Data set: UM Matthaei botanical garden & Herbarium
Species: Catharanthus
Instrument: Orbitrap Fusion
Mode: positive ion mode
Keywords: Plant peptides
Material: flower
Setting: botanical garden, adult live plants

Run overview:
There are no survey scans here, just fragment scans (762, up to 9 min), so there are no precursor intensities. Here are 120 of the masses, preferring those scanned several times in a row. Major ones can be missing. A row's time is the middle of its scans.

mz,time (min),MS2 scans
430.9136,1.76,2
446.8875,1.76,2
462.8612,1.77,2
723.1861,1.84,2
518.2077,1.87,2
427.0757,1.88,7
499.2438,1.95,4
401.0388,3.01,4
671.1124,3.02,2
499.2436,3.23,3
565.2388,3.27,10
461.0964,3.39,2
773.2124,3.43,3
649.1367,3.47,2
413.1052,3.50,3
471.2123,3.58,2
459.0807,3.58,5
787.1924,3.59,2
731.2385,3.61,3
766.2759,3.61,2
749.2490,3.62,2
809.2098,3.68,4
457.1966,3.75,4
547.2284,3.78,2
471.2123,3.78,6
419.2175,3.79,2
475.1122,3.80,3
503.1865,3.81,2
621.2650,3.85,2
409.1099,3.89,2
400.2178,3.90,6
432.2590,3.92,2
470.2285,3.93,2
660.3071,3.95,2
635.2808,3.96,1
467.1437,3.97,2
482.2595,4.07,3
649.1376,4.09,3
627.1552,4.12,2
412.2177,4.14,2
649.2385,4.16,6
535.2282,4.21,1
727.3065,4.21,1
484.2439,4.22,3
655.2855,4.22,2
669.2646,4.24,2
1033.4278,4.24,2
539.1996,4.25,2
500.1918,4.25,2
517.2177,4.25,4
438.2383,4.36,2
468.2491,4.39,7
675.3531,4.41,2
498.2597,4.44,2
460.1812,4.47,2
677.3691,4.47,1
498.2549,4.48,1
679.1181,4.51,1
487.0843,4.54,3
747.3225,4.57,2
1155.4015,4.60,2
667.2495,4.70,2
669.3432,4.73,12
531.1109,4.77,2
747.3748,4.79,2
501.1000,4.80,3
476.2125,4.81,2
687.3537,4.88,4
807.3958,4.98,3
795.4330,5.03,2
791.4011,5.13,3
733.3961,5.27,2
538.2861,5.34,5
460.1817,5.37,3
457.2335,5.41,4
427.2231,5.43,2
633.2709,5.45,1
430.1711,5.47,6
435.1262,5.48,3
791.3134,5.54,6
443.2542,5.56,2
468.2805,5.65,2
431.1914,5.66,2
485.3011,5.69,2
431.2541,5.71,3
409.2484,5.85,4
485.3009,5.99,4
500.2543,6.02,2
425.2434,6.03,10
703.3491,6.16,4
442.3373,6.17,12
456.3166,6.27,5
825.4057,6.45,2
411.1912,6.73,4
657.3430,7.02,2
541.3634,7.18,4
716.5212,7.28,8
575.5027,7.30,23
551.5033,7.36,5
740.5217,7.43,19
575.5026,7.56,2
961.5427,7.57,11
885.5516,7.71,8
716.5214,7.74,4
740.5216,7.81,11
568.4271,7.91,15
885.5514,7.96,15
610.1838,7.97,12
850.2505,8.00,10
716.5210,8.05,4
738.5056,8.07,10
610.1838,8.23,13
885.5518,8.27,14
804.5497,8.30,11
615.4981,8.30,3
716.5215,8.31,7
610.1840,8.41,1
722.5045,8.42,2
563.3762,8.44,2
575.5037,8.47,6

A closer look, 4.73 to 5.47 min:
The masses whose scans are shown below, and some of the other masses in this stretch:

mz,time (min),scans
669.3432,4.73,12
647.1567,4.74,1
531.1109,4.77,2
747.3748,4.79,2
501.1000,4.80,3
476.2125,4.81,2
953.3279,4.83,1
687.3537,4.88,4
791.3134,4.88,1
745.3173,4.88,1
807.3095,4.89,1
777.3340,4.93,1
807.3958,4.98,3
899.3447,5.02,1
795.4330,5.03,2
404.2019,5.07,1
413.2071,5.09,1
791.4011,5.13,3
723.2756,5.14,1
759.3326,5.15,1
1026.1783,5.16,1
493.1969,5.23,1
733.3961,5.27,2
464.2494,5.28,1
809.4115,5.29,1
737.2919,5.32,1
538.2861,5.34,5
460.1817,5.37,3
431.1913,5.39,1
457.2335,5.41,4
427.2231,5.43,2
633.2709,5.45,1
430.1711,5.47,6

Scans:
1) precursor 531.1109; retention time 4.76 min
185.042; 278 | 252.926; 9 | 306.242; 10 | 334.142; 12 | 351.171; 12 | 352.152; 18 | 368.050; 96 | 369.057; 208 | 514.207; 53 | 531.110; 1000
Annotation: Likely Syringetin-3-O-glucoside, COc1cc(-c2oc3cc(O)cc(O)c3c(=O)c2OC2OC(CO)C(O)C(O)C2O)cc(OC)c1O or a close isomer (C23H24O13, [M+Na]+). Confidence 0.82. Class: Flavonoids.
Candidates for C23H24O13 [M+Na]+, with the chance of each:
  Syringetin-3-O-glucoside, COc1cc(-c2oc3cc(O)cc(O)c3c(=O)c2OC2OC(CO)C(O)C(O)C2O)cc(OC)c1O (7%)
  eupatolitin 3-glucoside, COc1cc2oc(-c3ccc(O)c(O)c3)c(OC3OC(CO)C(O)C(O)C3O)c(=O)c2c(O)c1OC (4%)
  something else (89%)
Fragment ions:
  185.042 C6H10NaO5+
  368.050 C17H13NaO8+•
  369.057 C17H14NaO8+ (C6H10O5 lost)
  531.110 C23H24NaO13+ (precursor)

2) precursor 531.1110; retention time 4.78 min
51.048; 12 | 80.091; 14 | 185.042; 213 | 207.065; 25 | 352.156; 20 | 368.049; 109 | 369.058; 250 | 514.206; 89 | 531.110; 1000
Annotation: Likely Syringetin-3-O-glucoside, COc1cc(-c2oc3cc(O)cc(O)c3c(=O)c2OC2OC(CO)C(O)C(O)C2O)cc(OC)c1O or a close isomer (C23H24O13, [M+Na]+). Confidence 0.82. Class: Flavonoids.
Candidates for C23H24O13 [M+Na]+, with the chance of each:
  Syringetin-3-O-glucoside, COc1cc(-c2oc3cc(O)cc(O)c3c(=O)c2OC2OC(CO)C(O)C(O)C2O)cc(OC)c1O (7%)
  eupatolitin 3-glucoside, COc1cc2oc(-c3ccc(O)c(O)c3)c(OC3OC(CO)C(O)C(O)C3O)c(=O)c2c(O)c1OC (4%)
  something else (89%)
Fragment ions:
  185.042 C6H10NaO5+
  207.065 C11H11O4+
  369.058 C17H14NaO8+ (C6H10O5 lost)
  531.110 C23H24NaO13+ (precursor)

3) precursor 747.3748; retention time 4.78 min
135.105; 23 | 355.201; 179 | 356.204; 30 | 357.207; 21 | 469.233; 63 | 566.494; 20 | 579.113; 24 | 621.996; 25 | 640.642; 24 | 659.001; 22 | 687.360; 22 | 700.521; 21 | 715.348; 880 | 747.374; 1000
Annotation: Ion formula probably C44H51N4O7+. Confidence 0.67.
Candidates for C44H50N4O7 [M+H]+, with the chance of each:
  CCC12C=CCN3CCC4(C(=C(C(=O)OC)C1)Nc1cc(OC)c(C5C6OC6C6(CC)CC(C(=O)OC)=C7Nc8cc(OC)ccc8C78CCN5C86)cc14)C32 (13%)
  CCC12C=CC(C34CN5CCC67C(=C(C(=O)OC)CC(CC)(C56)C3O4)Nc3cc(OC)ccc37)N3CCC4(C(=C(C(=O)OC)C1)Nc1cc(OC)ccc14)C32 (4%)
  COC(=O)C1=C2Nc3ccccc3C23CCN2C(O)C4(CC5CC67CCC(=O)OC6CCN6CCC8(c9cccc(OC)c9N(C4)C58)C67)C4OCCC4(C1)C23 (in silico) (3%)
  COC(=O)C1=C2Nc3ccc(O)cc3C23CCN2CC4(CC5CC67CC(=O)CC6CCN6CCC8(c9cccc(OC)c9N(C4)C58O)C67)C4OCCC4(C1)C23 (in silico) (3%)
  something else (77%)
Fragment ions:
  355.201 C21H27N2O3+
  469.233 C26H33N2O6+
  715.348 C43H47N4O6+ (CH4O lost)
  747.374 C44H51N4O7+ (precursor)

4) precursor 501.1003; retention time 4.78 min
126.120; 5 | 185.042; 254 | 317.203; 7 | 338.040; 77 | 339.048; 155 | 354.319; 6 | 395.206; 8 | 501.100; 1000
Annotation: Tentatively Isorhamnetin-3-O-glucoside, COc1cc(-c2oc3cc(O)cc(O)c3c(=O)c2OC2OC(CO)C(O)C(O)C2O)ccc1O or a related isomer (C22H22O12, [M+Na]+). Confidence 0.65. Class: Flavonoids.
Fragment ions:
  185.042 C6H10NaO5+
  338.040 C16H11NaO7+•
  339.048 C16H12NaO7+ (C6H10O5 lost)
  501.100 C22H22NaO12+ (precursor)

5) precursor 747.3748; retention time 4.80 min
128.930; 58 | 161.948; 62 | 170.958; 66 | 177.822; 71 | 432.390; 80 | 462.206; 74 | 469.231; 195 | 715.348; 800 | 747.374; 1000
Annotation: Ion formula probably C44H51N4O7+. Confidence 0.59.
Candidates for C44H50N4O7 [M+H]+, with the chance of each:
  COC(=O)C1=C2Nc3ccc(O)cc3C23CCN2CC4(CC5CC67CC(=O)CC6CCN6CCC8(c9cccc(OC)c9N(C4)C58O)C67)C4OCCC4(C1)C23 (in silico) (6%)
  Biscarpamontamine B, COC(=O)C1=C2Nc3ccccc3C23CCN2C(O)C4(CC5CC67CC(=O)CC6CCN6CCC8(c9cccc(OC)c9N(C4)C58O)C67)C4OCCC4(C1)C23 (4%)
  something else (90%)
Fragment ions:
  462.206 C31H28NO3+
  715.348 C43H47N4O6+ (CH4O lost)
  747.374 C44H51N4O7+ (precursor)

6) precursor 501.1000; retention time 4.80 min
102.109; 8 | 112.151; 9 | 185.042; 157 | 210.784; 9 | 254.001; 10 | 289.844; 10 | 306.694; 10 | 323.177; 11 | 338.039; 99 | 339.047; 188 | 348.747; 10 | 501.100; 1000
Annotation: Tentatively Isorhamnetin-3-O-glucoside, COc1cc(-c2oc3cc(O)cc(O)c3c(=O)c2OC2OC(CO)C(O)C(O)C2O)ccc1O or a related isomer (C22H22O12, [M+Na]+). Confidence 0.64. Class: Flavonoids.
Fragment ions:
  185.042 C6H10NaO5+
  339.047 C16H12NaO7+ (C6H10O5 lost)
  501.100 C22H22NaO12+ (precursor)

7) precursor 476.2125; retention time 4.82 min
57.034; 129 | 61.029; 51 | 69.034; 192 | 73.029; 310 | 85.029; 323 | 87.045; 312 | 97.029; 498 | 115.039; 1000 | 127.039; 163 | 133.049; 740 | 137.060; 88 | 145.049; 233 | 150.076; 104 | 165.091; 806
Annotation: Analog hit: a known compound | CC(C)=CCc1cc(OC2OC(COC3OCC(O)(CO)C3O)C(O)C(O)C2O)ccc1O | [M+NH4]+ | delta -14.0157 | -CH2. Formula C21H30O11, [M+NH4]+. Suggests one CH2 fewer (demethylated form or lower homolog). The formula is firmer than the structure.
Fragment ions:
  57.034 C3H5O+
  61.029 C2H5O2+
  69.034 C4H5O+
  73.029 C3H5O2+
  85.029 C4H5O2+
  87.045 C4H7O2+
  97.029 C5H5O2+
  115.039 C5H7O3+
  127.039 C6H7O3+
  133.049 C5H9O4+
  145.049 C6H9O4+
  150.076 C5H12NO4+
  165.091 C10H13O2+

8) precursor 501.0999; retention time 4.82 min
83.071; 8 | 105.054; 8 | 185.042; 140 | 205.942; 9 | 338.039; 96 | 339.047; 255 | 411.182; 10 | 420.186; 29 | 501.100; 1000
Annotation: Tentatively Isorhamnetin-3-O-glucoside, COc1cc(-c2oc3cc(O)cc(O)c3c(=O)c2OC2OC(CO)C(O)C(O)C2O)ccc1O or a related isomer (C22H22O12, [M+Na]+). Confidence 0.64. Class: Flavonoids.
Fragment ions:
  185.042 C6H10NaO5+
  338.039 C16H11NaO7+•
  339.047 C16H12NaO7+ (C6H10O5 lost)
  501.100 C22H22NaO12+ (precursor)

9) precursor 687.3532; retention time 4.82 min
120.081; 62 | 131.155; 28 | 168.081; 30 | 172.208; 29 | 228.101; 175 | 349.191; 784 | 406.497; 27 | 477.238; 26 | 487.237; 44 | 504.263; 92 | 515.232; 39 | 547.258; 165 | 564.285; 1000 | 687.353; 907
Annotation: Tentatively CCC12CC(C(=O)OC)=C3Nc4ccccc4C34CCN(C(c3ccc5c(c3)C36CCN7CC=CC8(CCC3(N5)C(C(=O)OC)C8)C76)C3OC31)C42 or a related isomer (C42H46N4O5, [M+H]+). Confidence 0.51.
Fragment ions:
  120.081 C8H10N+
  228.101 C14H14NO2+
  349.191 C22H25N2O2+
  487.237 C33H31N2O2+
  547.258 C35H35N2O4+ (C7H12N2O lost)
  564.285 C35H38N3O4+ (C7H9NO lost)
  687.353 C42H47N4O5+ (precursor)

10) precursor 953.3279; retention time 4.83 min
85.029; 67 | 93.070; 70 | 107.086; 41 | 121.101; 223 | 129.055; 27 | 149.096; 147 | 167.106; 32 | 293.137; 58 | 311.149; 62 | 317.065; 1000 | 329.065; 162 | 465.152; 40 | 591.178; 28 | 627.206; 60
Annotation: C44H57O23+; most likely C44H56O23 as [M+H]+. No structure assigned. Confidence 0.88. Class: Flavonoids.
Fragment ions:
  85.029 C4H5O2+
  93.070 C7H9+
  107.086 C8H11+
  121.101 C9H13+
  149.096 C10H13O+
  311.149 C16H23O6+
  317.065 C16H13O7+
  627.206 C32H35O13+

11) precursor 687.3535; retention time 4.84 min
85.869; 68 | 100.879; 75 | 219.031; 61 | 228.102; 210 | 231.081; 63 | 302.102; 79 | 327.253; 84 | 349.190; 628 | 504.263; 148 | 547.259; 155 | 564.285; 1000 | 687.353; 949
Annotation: Tentatively CCC12CC(C(=O)OC)=C3Nc4ccccc4C34CCN(C(c3ccc5c(c3)C36CCN7CC=CC8(CCC3(N5)C(C(=O)OC)C8)C76)C3OC31)C42 or a related isomer (C42H46N4O5, [M+H]+). Confidence 0.51.
Fragment ions:
  228.102 C14H14NO2+
  231.081 C17H11O+
  302.102 C16H16NO5+
  327.253 C19H35O4+
  349.190 C22H25N2O2+
  504.263 C30H36N2O5+•
  547.259 C35H35N2O4+ (C7H12N2O lost)
  564.285 C35H38N3O4+ (C7H9NO lost)
  687.353 C42H47N4O5+ (precursor)

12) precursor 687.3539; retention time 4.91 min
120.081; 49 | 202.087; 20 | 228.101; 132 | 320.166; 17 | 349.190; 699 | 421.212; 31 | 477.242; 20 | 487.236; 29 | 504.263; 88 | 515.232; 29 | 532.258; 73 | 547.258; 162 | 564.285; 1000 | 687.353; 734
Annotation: Tentatively CCC12CC(C(=O)OC)=C3Nc4ccccc4C34CCN(C(c3ccc5c(c3)C36CCN7CC=CC8(CCC3(N5)C(C(=O)OC)C8)C76)C3OC31)C42 or a related isomer (C42H46N4O5, [M+H]+). Confidence 0.51.
Fragment ions:
  120.081 C8H10N+
  228.101 C14H14NO2+
  349.190 C22H25N2O2+
  532.258 C34H34N3O3+ (C8H13NO2 lost)
  547.258 C35H35N2O4+ (C7H12N2O lost)
  564.285 C35H38N3O4+ (C7H9NO lost)
  687.353 C42H47N4O5+ (precursor)

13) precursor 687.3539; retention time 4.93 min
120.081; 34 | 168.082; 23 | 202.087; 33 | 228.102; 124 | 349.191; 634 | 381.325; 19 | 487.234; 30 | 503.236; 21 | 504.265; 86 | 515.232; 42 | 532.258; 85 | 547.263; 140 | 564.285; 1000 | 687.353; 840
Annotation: Tentatively CCC12CC(C(=O)OC)=C3Nc4ccccc4C34CCN(C(c3ccc5c(c3)C36CCN7CC=CC8(CCC3(N5)C(C(=O)OC)C8)C76)C3OC31)C42 or a related isomer (C42H46N4O5, [M+H]+). Confidence 0.51.
Fragment ions:
  228.102 C14H14NO2+
  349.191 C22H25N2O2+
  504.265 C33H34N3O2+ (C9H13NO3 lost)
  515.232 C34H31N2O3+ (C8H16N2O2 lost)
  532.258 C34H34N3O3+ (C8H13NO2 lost)
  547.263 C40H35O2+
  564.285 C35H38N3O4+ (C7H9NO lost)
  687.353 C42H47N4O5+ (precursor)

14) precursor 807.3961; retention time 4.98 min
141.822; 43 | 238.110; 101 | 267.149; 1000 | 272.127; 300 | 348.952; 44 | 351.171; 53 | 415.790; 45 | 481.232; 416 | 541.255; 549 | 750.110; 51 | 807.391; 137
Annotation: C46H55N4O9+; most likely C46H54N4O9 as [M+H]+. No structure assigned. Confidence 0.87.
Fragment ions:
  238.110 C15H14N2O+•
  267.149 C17H19N2O+
  272.127 C14H16N4O2+•
  351.171 C21H23N2O3+
  481.232 C24H35NO9+•
  541.255 C29H37N2O8+
  807.391 C46H55N4O9+ (precursor)

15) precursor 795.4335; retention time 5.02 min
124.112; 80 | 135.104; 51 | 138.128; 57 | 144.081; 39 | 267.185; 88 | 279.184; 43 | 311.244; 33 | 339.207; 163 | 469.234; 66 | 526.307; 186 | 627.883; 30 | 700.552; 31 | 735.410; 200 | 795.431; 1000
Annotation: C46H59N4O8+; most likely C46H58N4O8 as [M+H]+. No structure assigned. Confidence 0.93.
Candidates for C46H58N4O8 [M+H]+, with the chance of each:
  Isoleurosine, CCC1CC2CN(CCc3c([nH]c4ccccc34)C(C(=O)OC)(c3cc4c(cc3OC)N(C)C3C(O)(C(=O)OC)C(OC(C)=O)C5(CC)C=CCN6CCC43C65)C2)C1 (46%)
  CCC12C=CCN3CCC4(c5cc(C6(C(=O)OC)CC7CN(CCc8c6[nH]c6ccccc86)CC(C)(C)C7)c(OC)cc5N(C)C4C(O)(C(=O)OC)C1OC(C)=O)C32 (5%)
  CCC1=CCN2CCC34c5cc(C6(C(=O)OC)CC7CC(CC)CN(CCc8c6[nH]c6ccccc86)C7)c(OC)cc5N(C)C3C(O)(C(=O)OC)C(OC(C)=O)C1C24 (5%)
  CCC12C=CCN3CCC4(c5cc(C6(C(=O)OC)CC7CCCCCN(CCc8c6[nH]c6ccccc86)C7)c(OC)cc5N(C)C4C(O)(C(=O)OC)C1OC(C)=O)C32 (5%)
  CCC12C=CCN3CCC4(c5cc(C6(C(=O)OC)CC7CC(C(C)C)CN(Cc8c6[nH]c6ccccc86)C7)c(OC)cc5N(C)C4C(O)(C(=O)OC)C1OC(C)=O)C32 (4%)
  something else (35%)
Fragment ions:
  124.112 C8H14N+
  135.104 C9H13N+•
  138.128 C9H16N+
  144.081 C10H10N+
  267.185 C18H23N2+
  279.184 C16H25NO3+•
  311.244 C16H31N4O2+
  339.207 C21H27N2O2+
  469.234 C26H33N2O6+
  526.307 C33H40N3O3+
  795.431 C46H59N4O8+ (precursor)

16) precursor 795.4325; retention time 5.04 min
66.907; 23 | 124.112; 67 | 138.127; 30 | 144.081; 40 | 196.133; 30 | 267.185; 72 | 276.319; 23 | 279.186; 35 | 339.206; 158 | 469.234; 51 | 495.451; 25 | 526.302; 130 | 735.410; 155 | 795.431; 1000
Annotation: C46H59N4O8+; most likely C46H58N4O8 as [M+H]+. No structure assigned. Confidence 0.95.
Candidates for C46H58N4O8 [M+H]+, with the chance of each:
  Isoleurosine, CCC1CC2CN(CCc3c([nH]c4ccccc34)C(C(=O)OC)(c3cc4c(cc3OC)N(C)C3C(O)(C(=O)OC)C(OC(C)=O)C5(CC)C=CCN6CCC43C65)C2)C1 (46%)
  CCC12C=CCN3CCC4(c5cc(C6(C(=O)OC)CC7CN(CCc8c6[nH]c6ccccc86)CC(C)(C)C7)c(OC)cc5N(C)C4C(O)(C(=O)OC)C1OC(C)=O)C32 (5%)
  CCC1=CCN2CCC34c5cc(C6(C(=O)OC)CC7CC(CC)CN(CCc8c6[nH]c6ccccc86)C7)c(OC)cc5N(C)C3C(O)(C(=O)OC)C(OC(C)=O)C1C24 (5%)
  CCC12C=CCN3CCC4(c5cc(C6(C(=O)OC)CC7CCCCCN(CCc8c6[nH]c6ccccc86)C7)c(OC)cc5N(C)C4C(O)(C(=O)OC)C1OC(C)=O)C32 (5%)
  CCC12C=CCN3CCC4(c5cc(C6(C(=O)OC)CC7CC(C(C)C)CN(Cc8c6[nH]c6ccccc86)C7)c(OC)cc5N(C)C4C(O)(C(=O)OC)C1OC(C)=O)C32 (4%)
  something else (35%)
Fragment ions:
  124.112 C8H14N+
  138.127 C9H16N+
  144.081 C10H10N+
  196.133 C11H18NO2+
  267.185 C18H23N2+
  279.186 C19H23N2+
  339.206 C21H27N2O2+
  469.234 C26H33N2O6+
  735.410 C44H55N4O6+ (C2H4O2 lost)
  795.431 C46H59N4O8+ (precursor)

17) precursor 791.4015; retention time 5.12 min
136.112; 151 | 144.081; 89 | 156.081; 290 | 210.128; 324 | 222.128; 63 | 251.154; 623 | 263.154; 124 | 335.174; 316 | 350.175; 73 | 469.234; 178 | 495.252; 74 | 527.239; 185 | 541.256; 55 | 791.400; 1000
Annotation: C46H55N4O8+; most likely C46H54N4O8 as [M+H]+. No structure assigned. Confidence 0.97. Class: Vinca alkaloids.
Candidates, with the chance of each:
  CCC1=CC2CC(C(=O)OC)(c3cc4c(cc3OC)N(C)C3C(O)(C(=O)OC)C(OC(C)=O)C5(CC)C=CCN6CCC43C65)C3=Nc4ccccc4C34CCN(C1)C24 as [M+H]+ (in silico) (13%)
  CCC1(O)CN2CCc3c([nH]c4ccccc34)C1C(C=C(C(=O)OC)c1cc3c(cc1OC)N(C)C1C(O)(C(=O)OC)C(OC(C)=O)C4(CC)C=CCN5CCC31C54)C2 as [M+H-H2O]+ (3%)
  something else (84%)
Fragment ions:
  136.112 C9H14N+
  144.081 C10H10N+
  156.081 C11H10N+
  210.128 C15H16N+
  222.128 C16H16N+
  251.154 C17H19N2+
  263.154 C18H19N2+
  350.175 C22H24NO3+
  469.234 C26H33N2O6+
  527.239 C28H35N2O8+
  541.256 C29H37N2O8+
  791.400 C46H55N4O8+ (precursor)

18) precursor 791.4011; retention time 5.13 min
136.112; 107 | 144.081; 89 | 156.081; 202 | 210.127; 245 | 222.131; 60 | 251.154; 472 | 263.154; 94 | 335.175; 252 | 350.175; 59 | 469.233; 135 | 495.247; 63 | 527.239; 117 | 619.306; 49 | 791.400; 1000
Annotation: C46H55N4O8+; most likely C46H54N4O8 as [M+H]+. No structure assigned. Confidence 0.96. Class: Vinca alkaloids.
Candidates, with the chance of each:
  CCC1=CC2CC(C(=O)OC)(c3cc4c(cc3OC)N(C)C3C(O)(C(=O)OC)C(OC(C)=O)C5(CC)C=CCN6CCC43C65)C3=Nc4ccccc4C34CCN(C1)C24 as [M+H]+ (in silico) (13%)
  CCC1(O)CN2CCc3c([nH]c4ccccc34)C1C(C=C(C(=O)OC)c1cc3c(cc1OC)N(C)C1C(O)(C(=O)OC)C(OC(C)=O)C4(CC)C=CCN5CCC31C54)C2 as [M+H-H2O]+ (3%)
  something else (84%)
Fragment ions:
  136.112 C9H14N+
  144.081 C10H10N+
  156.081 C11H10N+
  210.127 C15H16N+
  251.154 C17H19N2+
  263.154 C18H19N2+
  335.175 C21H23N2O2+
  350.175 C22H24NO3+
  469.233 C26H33N2O6+
  495.247 C23H35N4O8+
  527.239 C28H35N2O8+
  619.306 C40H43O6+ (C6H12N4O2 lost)
  791.400 C46H55N4O8+ (precursor)

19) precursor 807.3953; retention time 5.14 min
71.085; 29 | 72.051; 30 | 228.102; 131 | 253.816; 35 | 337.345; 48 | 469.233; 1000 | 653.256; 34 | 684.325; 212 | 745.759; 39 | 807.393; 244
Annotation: C46H55N4O9+; most likely C46H54N4O9 as [M+H]+. No structure assigned. Confidence 0.93.
Candidates for C46H54N4O9 [M+H]+, with the chance of each:
  CCC1=CC2CC(C(=O)OC)(c3cc4c(cc3OC)N(C)C3C(O)(C(=O)OC)C(OC(C)=O)C5(CC)C=CCN6CCC43C65)c3[nH]c4ccccc4c3CCN(C1)C2=O (27%)
  CCC12CN3CCc4c5n(c6ccccc46)C(C(=O)OC)(c4cc6c(cc4OC)N(C)C4C(O)(C(=O)OC)C(OC(C)=O)C7(CC)C=CCN8CCC64C87)CC(C53)C1O2 (9%)
  something else (64%)
Fragment ions:
  228.102 C14H14NO2+
  469.233 C26H33N2O6+
  807.393 C46H55N4O9+ (precursor)

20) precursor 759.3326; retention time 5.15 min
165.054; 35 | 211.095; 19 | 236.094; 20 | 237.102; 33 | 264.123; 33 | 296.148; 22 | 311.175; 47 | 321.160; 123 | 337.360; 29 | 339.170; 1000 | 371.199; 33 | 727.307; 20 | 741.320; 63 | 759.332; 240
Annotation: Formula only (level 4): C41H48FN4O7P, [M+H]+.
Fragment ions:
  311.175 C19H23N2O2+
  321.160 C20H21N2O2+
  339.170 C20H23N2O3+
  741.320 C41H47FN4O6P+ (H2O lost)
  759.332 C41H49FN4O7P+ (precursor)

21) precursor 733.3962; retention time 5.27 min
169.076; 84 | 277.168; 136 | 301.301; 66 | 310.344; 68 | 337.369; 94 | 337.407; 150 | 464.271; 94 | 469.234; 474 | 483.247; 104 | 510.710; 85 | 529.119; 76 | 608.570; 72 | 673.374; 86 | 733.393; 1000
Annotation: Ion formula C44H53N4O6+; adduct and structure open. A better scan would help confirm this.

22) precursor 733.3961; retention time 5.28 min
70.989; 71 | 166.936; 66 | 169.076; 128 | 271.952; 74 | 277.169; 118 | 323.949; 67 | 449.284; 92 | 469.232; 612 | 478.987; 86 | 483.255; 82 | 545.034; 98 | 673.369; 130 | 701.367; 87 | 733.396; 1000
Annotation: Ion formula C44H53N4O6+; adduct and structure open. A better scan would help confirm this.

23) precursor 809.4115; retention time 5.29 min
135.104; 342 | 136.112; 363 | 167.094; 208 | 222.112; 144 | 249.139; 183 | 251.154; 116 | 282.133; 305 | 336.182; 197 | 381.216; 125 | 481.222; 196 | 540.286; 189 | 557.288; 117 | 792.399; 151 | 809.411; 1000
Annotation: Tentatively CCC1(O)CN2CCC34C(=Nc5ccccc53)C(C(=O)OC)(c3cc5c(cc3OC)N(C)C3C(O)(C(=O)OC)C(OC(C)=O)C6(CC)C=CCN7CCC53C76)CC(C2)C14 or a related isomer (C46H56N4O9, [M+H]+). A better scan would help confirm this. Confidence 0.51.
Candidates for C46H56N4O9 [M+H]+, with the chance of each:
  CCC1(O)CN2CCC34C(=Nc5ccccc53)C(C(=O)OC)(c3cc5c(cc3OC)N(C)C3C(O)(C(=O)OC)C(OC(C)=O)C6(CC)C=CCN7CCC53C76)CC(C2)C14 (24%)
  Leurosine, CCC12CN3CCc4c([nH]c5ccccc45)C(C(=O)OC)(c4cc5c(cc4OC)N(C)C4C(O)(C(=O)OC)C(OC(C)=O)C6(CC)C=CCN7CCC54C76)CC(C3)C1O2 (10%)
  CCC12C=CCN3CCC4(c5cc(C6(C(=O)OC)CC7CN8CCC9(C6=Nc6ccccc69)C(CC)(C8)C7O)c(OC)cc5N(C)C4C(O)(C(=O)OC)C1OC(C)=O)C32 (8%)
  CCC1(O)CC2CC(C(=O)OC)(c3cc4c(cc3OC)N(C)C3C(O)(C(=O)OC)C(OC(C)=O)C5(CC)C=CCN6CCC43C65)C3=Nc4ccccc4C34CCN(C1)C24 (8%)
  CCC1(O)CC2CC(C(=O)OC)(c3cc4c(cc3OC)N(C)C3C(O)(C(=O)OC)C(OC(C)=O)C5(CC)C=CCN6CCC43C65)n3c4c(c5ccccc53)CCN(C1)C42 (7%)
  something else (43%)
Fragment ions:
  135.104 C9H13N+•
  136.112 C9H14N+
  167.094 C9H13NO2+•
  222.112 C12H16NO3+
  249.139 C17H17N2+
  251.154 C17H19N2+
  282.133 C14H20NO5+
  336.182 C18H26NO5+
  381.216 C20H31NO6+•
  481.222 C28H33O7+
  540.286 C33H38N3O4+
  557.288 C33H39N3O5+•
  809.411 C46H57N4O9+ (precursor)

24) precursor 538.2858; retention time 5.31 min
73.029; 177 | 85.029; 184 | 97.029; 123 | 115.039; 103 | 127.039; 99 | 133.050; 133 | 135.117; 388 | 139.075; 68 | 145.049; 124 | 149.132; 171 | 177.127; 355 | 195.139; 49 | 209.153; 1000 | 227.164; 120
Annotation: C24H44NO12+; most likely C24H40O12 as [M+NH4]+. No structure assigned. Confidence 0.98.
Fragment ions:
  73.029 C3H5O2+
  85.029 C4H5O2+
  97.029 C5H5O2+
  115.039 C5H7O3+
  127.039 C6H7O3+
  133.050 C5H9O4+
  135.117 C10H15+
  139.075 C8H11O2+
  145.049 C6H9O4+
  149.132 C11H17+
  177.127 C12H17O+
  195.139 C12H19O2+
  209.153 C13H21O2+
  227.164 C13H23O3+

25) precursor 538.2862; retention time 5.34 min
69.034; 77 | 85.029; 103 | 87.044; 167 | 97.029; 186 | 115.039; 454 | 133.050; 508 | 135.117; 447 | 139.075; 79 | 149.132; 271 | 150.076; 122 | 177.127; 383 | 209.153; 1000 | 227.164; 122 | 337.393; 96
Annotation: C24H44NO12+; most likely C24H40O12 as [M+NH4]+. No structure assigned. Confidence 0.98.
Fragment ions:
  69.034 C4H5O+
  85.029 C4H5O2+
  87.044 C4H7O2+
  97.029 C5H5O2+
  115.039 C5H7O3+
  133.050 C5H9O4+
  135.117 C10H15+
  139.075 C8H11O2+
  149.132 C11H17+
  150.076 C5H12NO4+
  177.127 C12H17O+
  209.153 C13H21O2+
  227.164 C13H23O3+

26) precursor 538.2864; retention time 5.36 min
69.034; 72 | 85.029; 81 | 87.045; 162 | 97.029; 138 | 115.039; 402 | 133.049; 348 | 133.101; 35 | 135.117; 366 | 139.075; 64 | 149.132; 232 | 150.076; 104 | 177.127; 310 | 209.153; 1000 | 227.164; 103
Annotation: C24H44NO12+; most likely C24H40O12 as [M+NH4]+. No structure assigned. Confidence 0.98.
Fragment ions:
  69.034 C4H5O+
  85.029 C4H5O2+
  87.045 C4H7O2+
  97.029 C5H5O2+
  115.039 C5H7O3+
  133.049 C5H9O4+
  135.117 C10H15+
  139.075 C8H11O2+
  149.132 C11H17+
  150.076 C5H12NO4+
  177.127 C12H17O+
  209.153 C13H21O2+
  227.164 C13H23O3+

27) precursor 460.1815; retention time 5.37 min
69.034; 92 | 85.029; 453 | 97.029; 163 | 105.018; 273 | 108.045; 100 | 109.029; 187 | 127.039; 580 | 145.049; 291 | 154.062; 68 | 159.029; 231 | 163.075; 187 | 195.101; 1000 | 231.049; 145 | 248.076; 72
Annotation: C20H30NO11+; most likely C20H26O11 as [M+NH4]+. No structure assigned. Confidence 0.99.
Candidates for C20H26O11 [M+NH4]+, with the chance of each:
  C=CCc1cc(OC)c(OC2OC(COC(=O)CC(=O)O)C(O)C(O)C2O)c(OC)c1 (in silico) (11%)
  something else (89%)
Fragment ions:
  69.034 C4H5O+
  85.029 C4H5O2+
  97.029 C5H5O2+
  105.018 C3H5O4+
  109.029 C6H5O2+
  127.039 C6H7O3+
  145.049 C6H9O4+
  159.029 C6H7O5+
  163.075 C10H11O2+
  195.101 C11H15O3+
  248.076 C9H14NO7+

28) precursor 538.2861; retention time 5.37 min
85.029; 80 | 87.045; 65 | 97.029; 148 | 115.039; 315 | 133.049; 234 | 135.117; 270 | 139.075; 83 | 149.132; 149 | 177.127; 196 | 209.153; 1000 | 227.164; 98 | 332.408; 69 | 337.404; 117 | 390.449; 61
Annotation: C24H44NO12+; most likely C24H40O12 as [M+NH4]+. No structure assigned. Confidence 0.96.
Fragment ions:
  85.029 C4H5O2+
  87.045 C4H7O2+
  97.029 C5H5O2+
  115.039 C5H7O3+
  133.049 C5H9O4+
  135.117 C10H15+
  139.075 C8H11O2+
  149.132 C11H17+
  177.127 C12H17O+
  209.153 C13H21O2+
  227.164 C13H23O3+

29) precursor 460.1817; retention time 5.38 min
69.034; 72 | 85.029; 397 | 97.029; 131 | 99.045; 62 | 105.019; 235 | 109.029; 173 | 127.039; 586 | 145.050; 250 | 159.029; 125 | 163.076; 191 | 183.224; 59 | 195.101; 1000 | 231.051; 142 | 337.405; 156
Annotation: C20H30NO11+; most likely C20H26O11 as [M+NH4]+. No structure assigned. Confidence 0.96.
Candidates for C20H26O11 [M+NH4]+, with the chance of each:
  C=CCc1cc(OC)c(OC2OC(COC(=O)CC(=O)O)C(O)C(O)C2O)c(OC)c1 (in silico) (11%)
  something else (89%)
Fragment ions:
  69.034 C4H5O+
  85.029 C4H5O2+
  97.029 C5H5O2+
  99.045 C5H7O2+
  105.019 C3H5O4+
  109.029 C6H5O2+
  127.039 C6H7O3+
  145.050 C6H9O4+
  159.029 C6H7O5+
  163.076 C10H11O2+
  195.101 C11H15O3+
  231.051 C9H11O7+

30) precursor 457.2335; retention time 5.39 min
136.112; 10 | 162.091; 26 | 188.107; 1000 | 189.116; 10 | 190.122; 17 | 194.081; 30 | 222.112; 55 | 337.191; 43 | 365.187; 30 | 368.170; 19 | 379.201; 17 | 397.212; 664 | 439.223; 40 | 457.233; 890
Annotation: C25H32N2O6, seen as [M+H]+. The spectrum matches Vindoline, O(C)C(=O)C1(O)C(OC(C)=O)C2(CC)C=CCN3CCC4(c5ccc(OC)cc5N(C)C14)C32 (MSI level 2). Belongs to Plumeran-type alkaloids.
Fragment ions:
  162.091 C10H12NO+
  188.107 C12H14NO+
  194.081 C10H12NO3+
  222.112 C12H16NO3+
  337.191 C21H25N2O2+ (C4H8O4 lost)
  365.187 C22H25N2O3+ (C3H8O3 lost)
  379.201 C23H27N2O3+ (C2H6O3 lost)
  397.212 C23H29N2O4+ (C2H4O2 lost)
  439.223 C25H31N2O5+ (H2O lost)
  457.233 C25H33N2O6+ (precursor)

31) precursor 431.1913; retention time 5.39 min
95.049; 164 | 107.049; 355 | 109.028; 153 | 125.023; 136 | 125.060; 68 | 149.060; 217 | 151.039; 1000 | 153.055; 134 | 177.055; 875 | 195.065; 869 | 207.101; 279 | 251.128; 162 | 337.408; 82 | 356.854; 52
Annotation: C20H31O10+; most likely C20H30O10 as [M+H]+. No structure assigned. Confidence 0.96.
Candidates, with the chance of each:
  C=CC1C(OC2OC(CO)C(O)C(O)C2O)OC=C(C(=O)OCCCC)C1CC=O as [M+H]+ (48%)
  C=CC1C(OC2OC(CO)C(O)C(O)C2O)OC=C2C(=O)OC(OCCCC)CC21 as [M+H]+ (13%)
  C=CC1C(OC2OC(CO)C(O)C(O)C2O)OC=C(C(=O)OCCCC)C1CC(O)O as [M+H-H2O]+ (8%)
  something else (31%)
Fragment ions:
  95.049 C6H7O+
  107.049 C7H7O+
  109.028 C6H5O2+
  125.023 C6H5O3+
  125.060 C7H9O2+
  149.060 C9H9O2+
  151.039 C8H7O3+
  153.055 C8H9O3+
  177.055 C10H9O3+
  195.065 C10H11O4+
  207.101 C12H15O3+
  251.128 C14H19O4+ (C6H12O6 lost)

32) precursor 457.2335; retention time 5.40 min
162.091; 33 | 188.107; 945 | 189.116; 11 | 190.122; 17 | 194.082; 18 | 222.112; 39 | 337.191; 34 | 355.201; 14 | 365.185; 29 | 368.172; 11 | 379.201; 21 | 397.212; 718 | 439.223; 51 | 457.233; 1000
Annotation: [M+H]+, C25H32N2O6, CCC12C=CCN3CCC4(c5ccc(OC)cc5N(C)C4C(O)(C(=O)OC)C1OC(C)=O)C32, Vindoline [level 2]. (Plumeran-type alkaloids).
Fragment ions:
  162.091 C10H12NO+
  188.107 C12H14NO+
  194.082 C10H12NO3+
  222.112 C12H16NO3+
  337.191 C21H25N2O2+ (C4H8O4 lost)
  397.212 C23H29N2O4+ (C2H4O2 lost)
  439.223 C25H31N2O5+ (H2O lost)
  457.233 C25H33N2O6+ (precursor)

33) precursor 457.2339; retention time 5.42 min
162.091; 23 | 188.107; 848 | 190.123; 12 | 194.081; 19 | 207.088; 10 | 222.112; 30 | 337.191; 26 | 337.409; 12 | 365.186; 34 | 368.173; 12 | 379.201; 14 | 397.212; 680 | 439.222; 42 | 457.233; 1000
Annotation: Neutral formula C25H32N2O6 ([M+H]+); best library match Vindoline, SMILES C1=CC2(CC)C(OC(C)=O)C(O)(C(=O)OC)C3N(C)c4cc(OC)ccc4C34CCN(C1)C24. Class: Alkaloids and derivatives > Plumeran-type alkaloids.
Fragment ions:
  162.091 C10H12NO+
  188.107 C12H14NO+
  194.081 C10H12NO3+
  222.112 C12H16NO3+
  337.191 C21H25N2O2+ (C4H8O4 lost)
  365.186 C22H25N2O3+ (C3H8O3 lost)
  379.201 C23H27N2O3+ (C2H6O3 lost)
  397.212 C23H29N2O4+ (C2H4O2 lost)
  439.222 C25H31N2O5+ (H2O lost)
  457.233 C25H33N2O6+ (precursor)

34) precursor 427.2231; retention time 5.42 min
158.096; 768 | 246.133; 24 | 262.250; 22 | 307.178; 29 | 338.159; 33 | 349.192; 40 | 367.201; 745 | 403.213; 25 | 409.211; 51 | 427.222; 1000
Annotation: C24H31N2O5+; most likely C24H30N2O5 as [M+H]+. No structure assigned. Confidence 0.98. Class: Plumeran-type alkaloids.
Candidates for C24H30N2O5 [M+H]+, with the chance of each:
  Vindorosine, CCC12C=CCN3CCC4(c5ccccc5N(C)C4C(O)(C(=O)OC)C1OC(C)=O)C32 (45%)
  CCC12CCCN3CCC45c6ccccc6N(C)C4C(C(=O)OC)(OC315)C2OC(C)=O (12%)
  CCC1=CCN2CCC34c5ccccc5N(C)C3C(O)(C(=O)OC)C(OC(C)=O)C1C24 (10%)
  CCC12C=CCN3CCC4(c5ccc(C)cc5NC4C(O)(C(=O)OC)C1OC(C)=O)C32 (7%)
  CCC12CC3(C)OC(C(=O)OC)(C1OC(C)=O)C1N(C)c4ccccc4C14CCN3C24 (3%)
  something else (23%)
Fragment ions:
  158.096 C11H12N+
  349.192 C22H25N2O2+ (C2H6O3 lost)
  367.201 C22H27N2O3+ (C2H4O2 lost)
  427.222 C24H31N2O5+ (precursor)

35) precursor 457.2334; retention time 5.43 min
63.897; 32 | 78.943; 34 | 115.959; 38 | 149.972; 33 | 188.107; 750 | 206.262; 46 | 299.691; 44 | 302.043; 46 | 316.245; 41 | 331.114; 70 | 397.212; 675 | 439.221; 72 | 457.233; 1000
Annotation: [M+H]+ of C25H32N2O6, probably Vindoline, CCC12C=CCN3CCC4(c5ccc(OC)cc5N(C)C4C(O)(C(=O)OC)C1OC(C)=O)C32. Confidence 0.78. Class: Plumeran-type alkaloids.
Candidates for C25H32N2O6 [M+H]+, with the chance of each:
  Vindoline, CCC12C=CCN3CCC4(c5ccc(OC)cc5N(C)C4C(O)(C(=O)OC)C1OC(C)=O)C32 (78%)
  CCC12C=CCN3CCC4(c5cc(C)c(OC)cc5NC4C(O)(C(=O)OC)C1OC(C)=O)C32 (7%)
  something else (15%)
Fragment ions:
  188.107 C12H14NO+
  397.212 C23H29N2O4+ (C2H4O2 lost)
  457.233 C25H33N2O6+ (precursor)

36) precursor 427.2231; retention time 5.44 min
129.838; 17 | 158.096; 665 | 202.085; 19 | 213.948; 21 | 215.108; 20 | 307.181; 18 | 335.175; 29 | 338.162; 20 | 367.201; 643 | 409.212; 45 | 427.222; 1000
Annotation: C24H31N2O5+; most likely C24H30N2O5 as [M+H]+. No structure assigned. Confidence 0.98. Class: Plumeran-type alkaloids.
Candidates for C24H30N2O5 [M+H]+, with the chance of each:
  Vindorosine, CCC12C=CCN3CCC4(c5ccccc5N(C)C4C(O)(C(=O)OC)C1OC(C)=O)C32 (45%)
  CCC12CCCN3CCC45c6ccccc6N(C)C4C(C(=O)OC)(OC315)C2OC(C)=O (12%)
  CCC1=CCN2CCC34c5ccccc5N(C)C3C(O)(C(=O)OC)C(OC(C)=O)C1C24 (10%)
  CCC12C=CCN3CCC4(c5ccc(C)cc5NC4C(O)(C(=O)OC)C1OC(C)=O)C32 (7%)
  CCC12CC3(C)OC(C(=O)OC)(C1OC(C)=O)C1N(C)c4ccccc4C14CCN3C24 (3%)
  something else (23%)
Fragment ions:
  158.096 C11H12N+
  335.175 C21H23N2O2+ (C3H8O3 lost)
  367.201 C22H27N2O3+ (C2H4O2 lost)
  409.212 C24H29N2O4+ (H2O lost)
  427.222 C24H31N2O5+ (precursor)

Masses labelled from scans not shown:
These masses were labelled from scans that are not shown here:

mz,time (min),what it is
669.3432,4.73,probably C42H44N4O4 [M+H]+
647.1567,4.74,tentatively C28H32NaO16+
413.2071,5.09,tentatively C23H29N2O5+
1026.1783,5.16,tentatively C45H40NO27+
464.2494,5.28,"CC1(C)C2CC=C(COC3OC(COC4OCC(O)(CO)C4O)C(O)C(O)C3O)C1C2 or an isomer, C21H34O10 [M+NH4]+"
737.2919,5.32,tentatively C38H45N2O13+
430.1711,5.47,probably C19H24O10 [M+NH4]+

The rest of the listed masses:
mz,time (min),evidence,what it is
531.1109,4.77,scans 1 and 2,"likely Syringetin-3-O-glucoside or an isomer, C23H24O13 [M+Na]+"
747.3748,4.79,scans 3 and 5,tentatively C44H51N4O7+
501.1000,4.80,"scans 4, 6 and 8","tentatively Isorhamnetin-3-O-glucoside or an isomer, C22H22O12 [M+Na]+"
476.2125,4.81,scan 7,probably C21H30O11 [M+NH4]+
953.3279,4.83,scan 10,probably C44H56O23 [M+H]+
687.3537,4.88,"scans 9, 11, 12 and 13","tentatively CCC12CC(C(=O)OC)=C3Nc4ccccc4C34CCN(C(c3ccc5c(c3)C36CCN7CC=CC8(CCC3(N5)C(C(=O)OC)C8)C76)C3OC31)C42 or an isomer, C42H46N4O5 [M+H]+"
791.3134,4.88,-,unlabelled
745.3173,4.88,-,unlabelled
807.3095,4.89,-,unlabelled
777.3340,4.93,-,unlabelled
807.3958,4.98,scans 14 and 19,probably C46H54N4O9 [M+H]+
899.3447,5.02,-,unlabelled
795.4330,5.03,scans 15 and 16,probably C46H58N4O8 [M+H]+
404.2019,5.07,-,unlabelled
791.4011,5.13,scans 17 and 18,probably C46H54N4O8 [M+H]+
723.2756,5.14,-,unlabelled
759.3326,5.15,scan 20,probably C41H48FN4O7P [M+H]+
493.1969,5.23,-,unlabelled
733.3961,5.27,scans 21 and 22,probably C44H53N4O6+
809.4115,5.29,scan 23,"tentatively CCC1(O)CN2CCC34C(=Nc5ccccc53)C(C(=O)OC)(c3cc5c(cc3OC)N(C)C3C(O)(C(=O)OC)C(OC(C)=O)C6(CC)C=CCN7CCC53C76)CC(C2)C14 or an isomer, C46H56N4O9 [M+H]+"
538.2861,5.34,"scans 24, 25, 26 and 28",probably C24H40O12 [M+NH4]+
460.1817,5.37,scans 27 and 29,probably C20H26O11 [M+NH4]+
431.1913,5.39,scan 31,probably C20H30O10 [M+H]+
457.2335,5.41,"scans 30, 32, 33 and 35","putatively Vindoline, C25H32N2O6 [M+H]+"
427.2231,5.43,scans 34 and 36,probably C24H30N2O5 [M+H]+
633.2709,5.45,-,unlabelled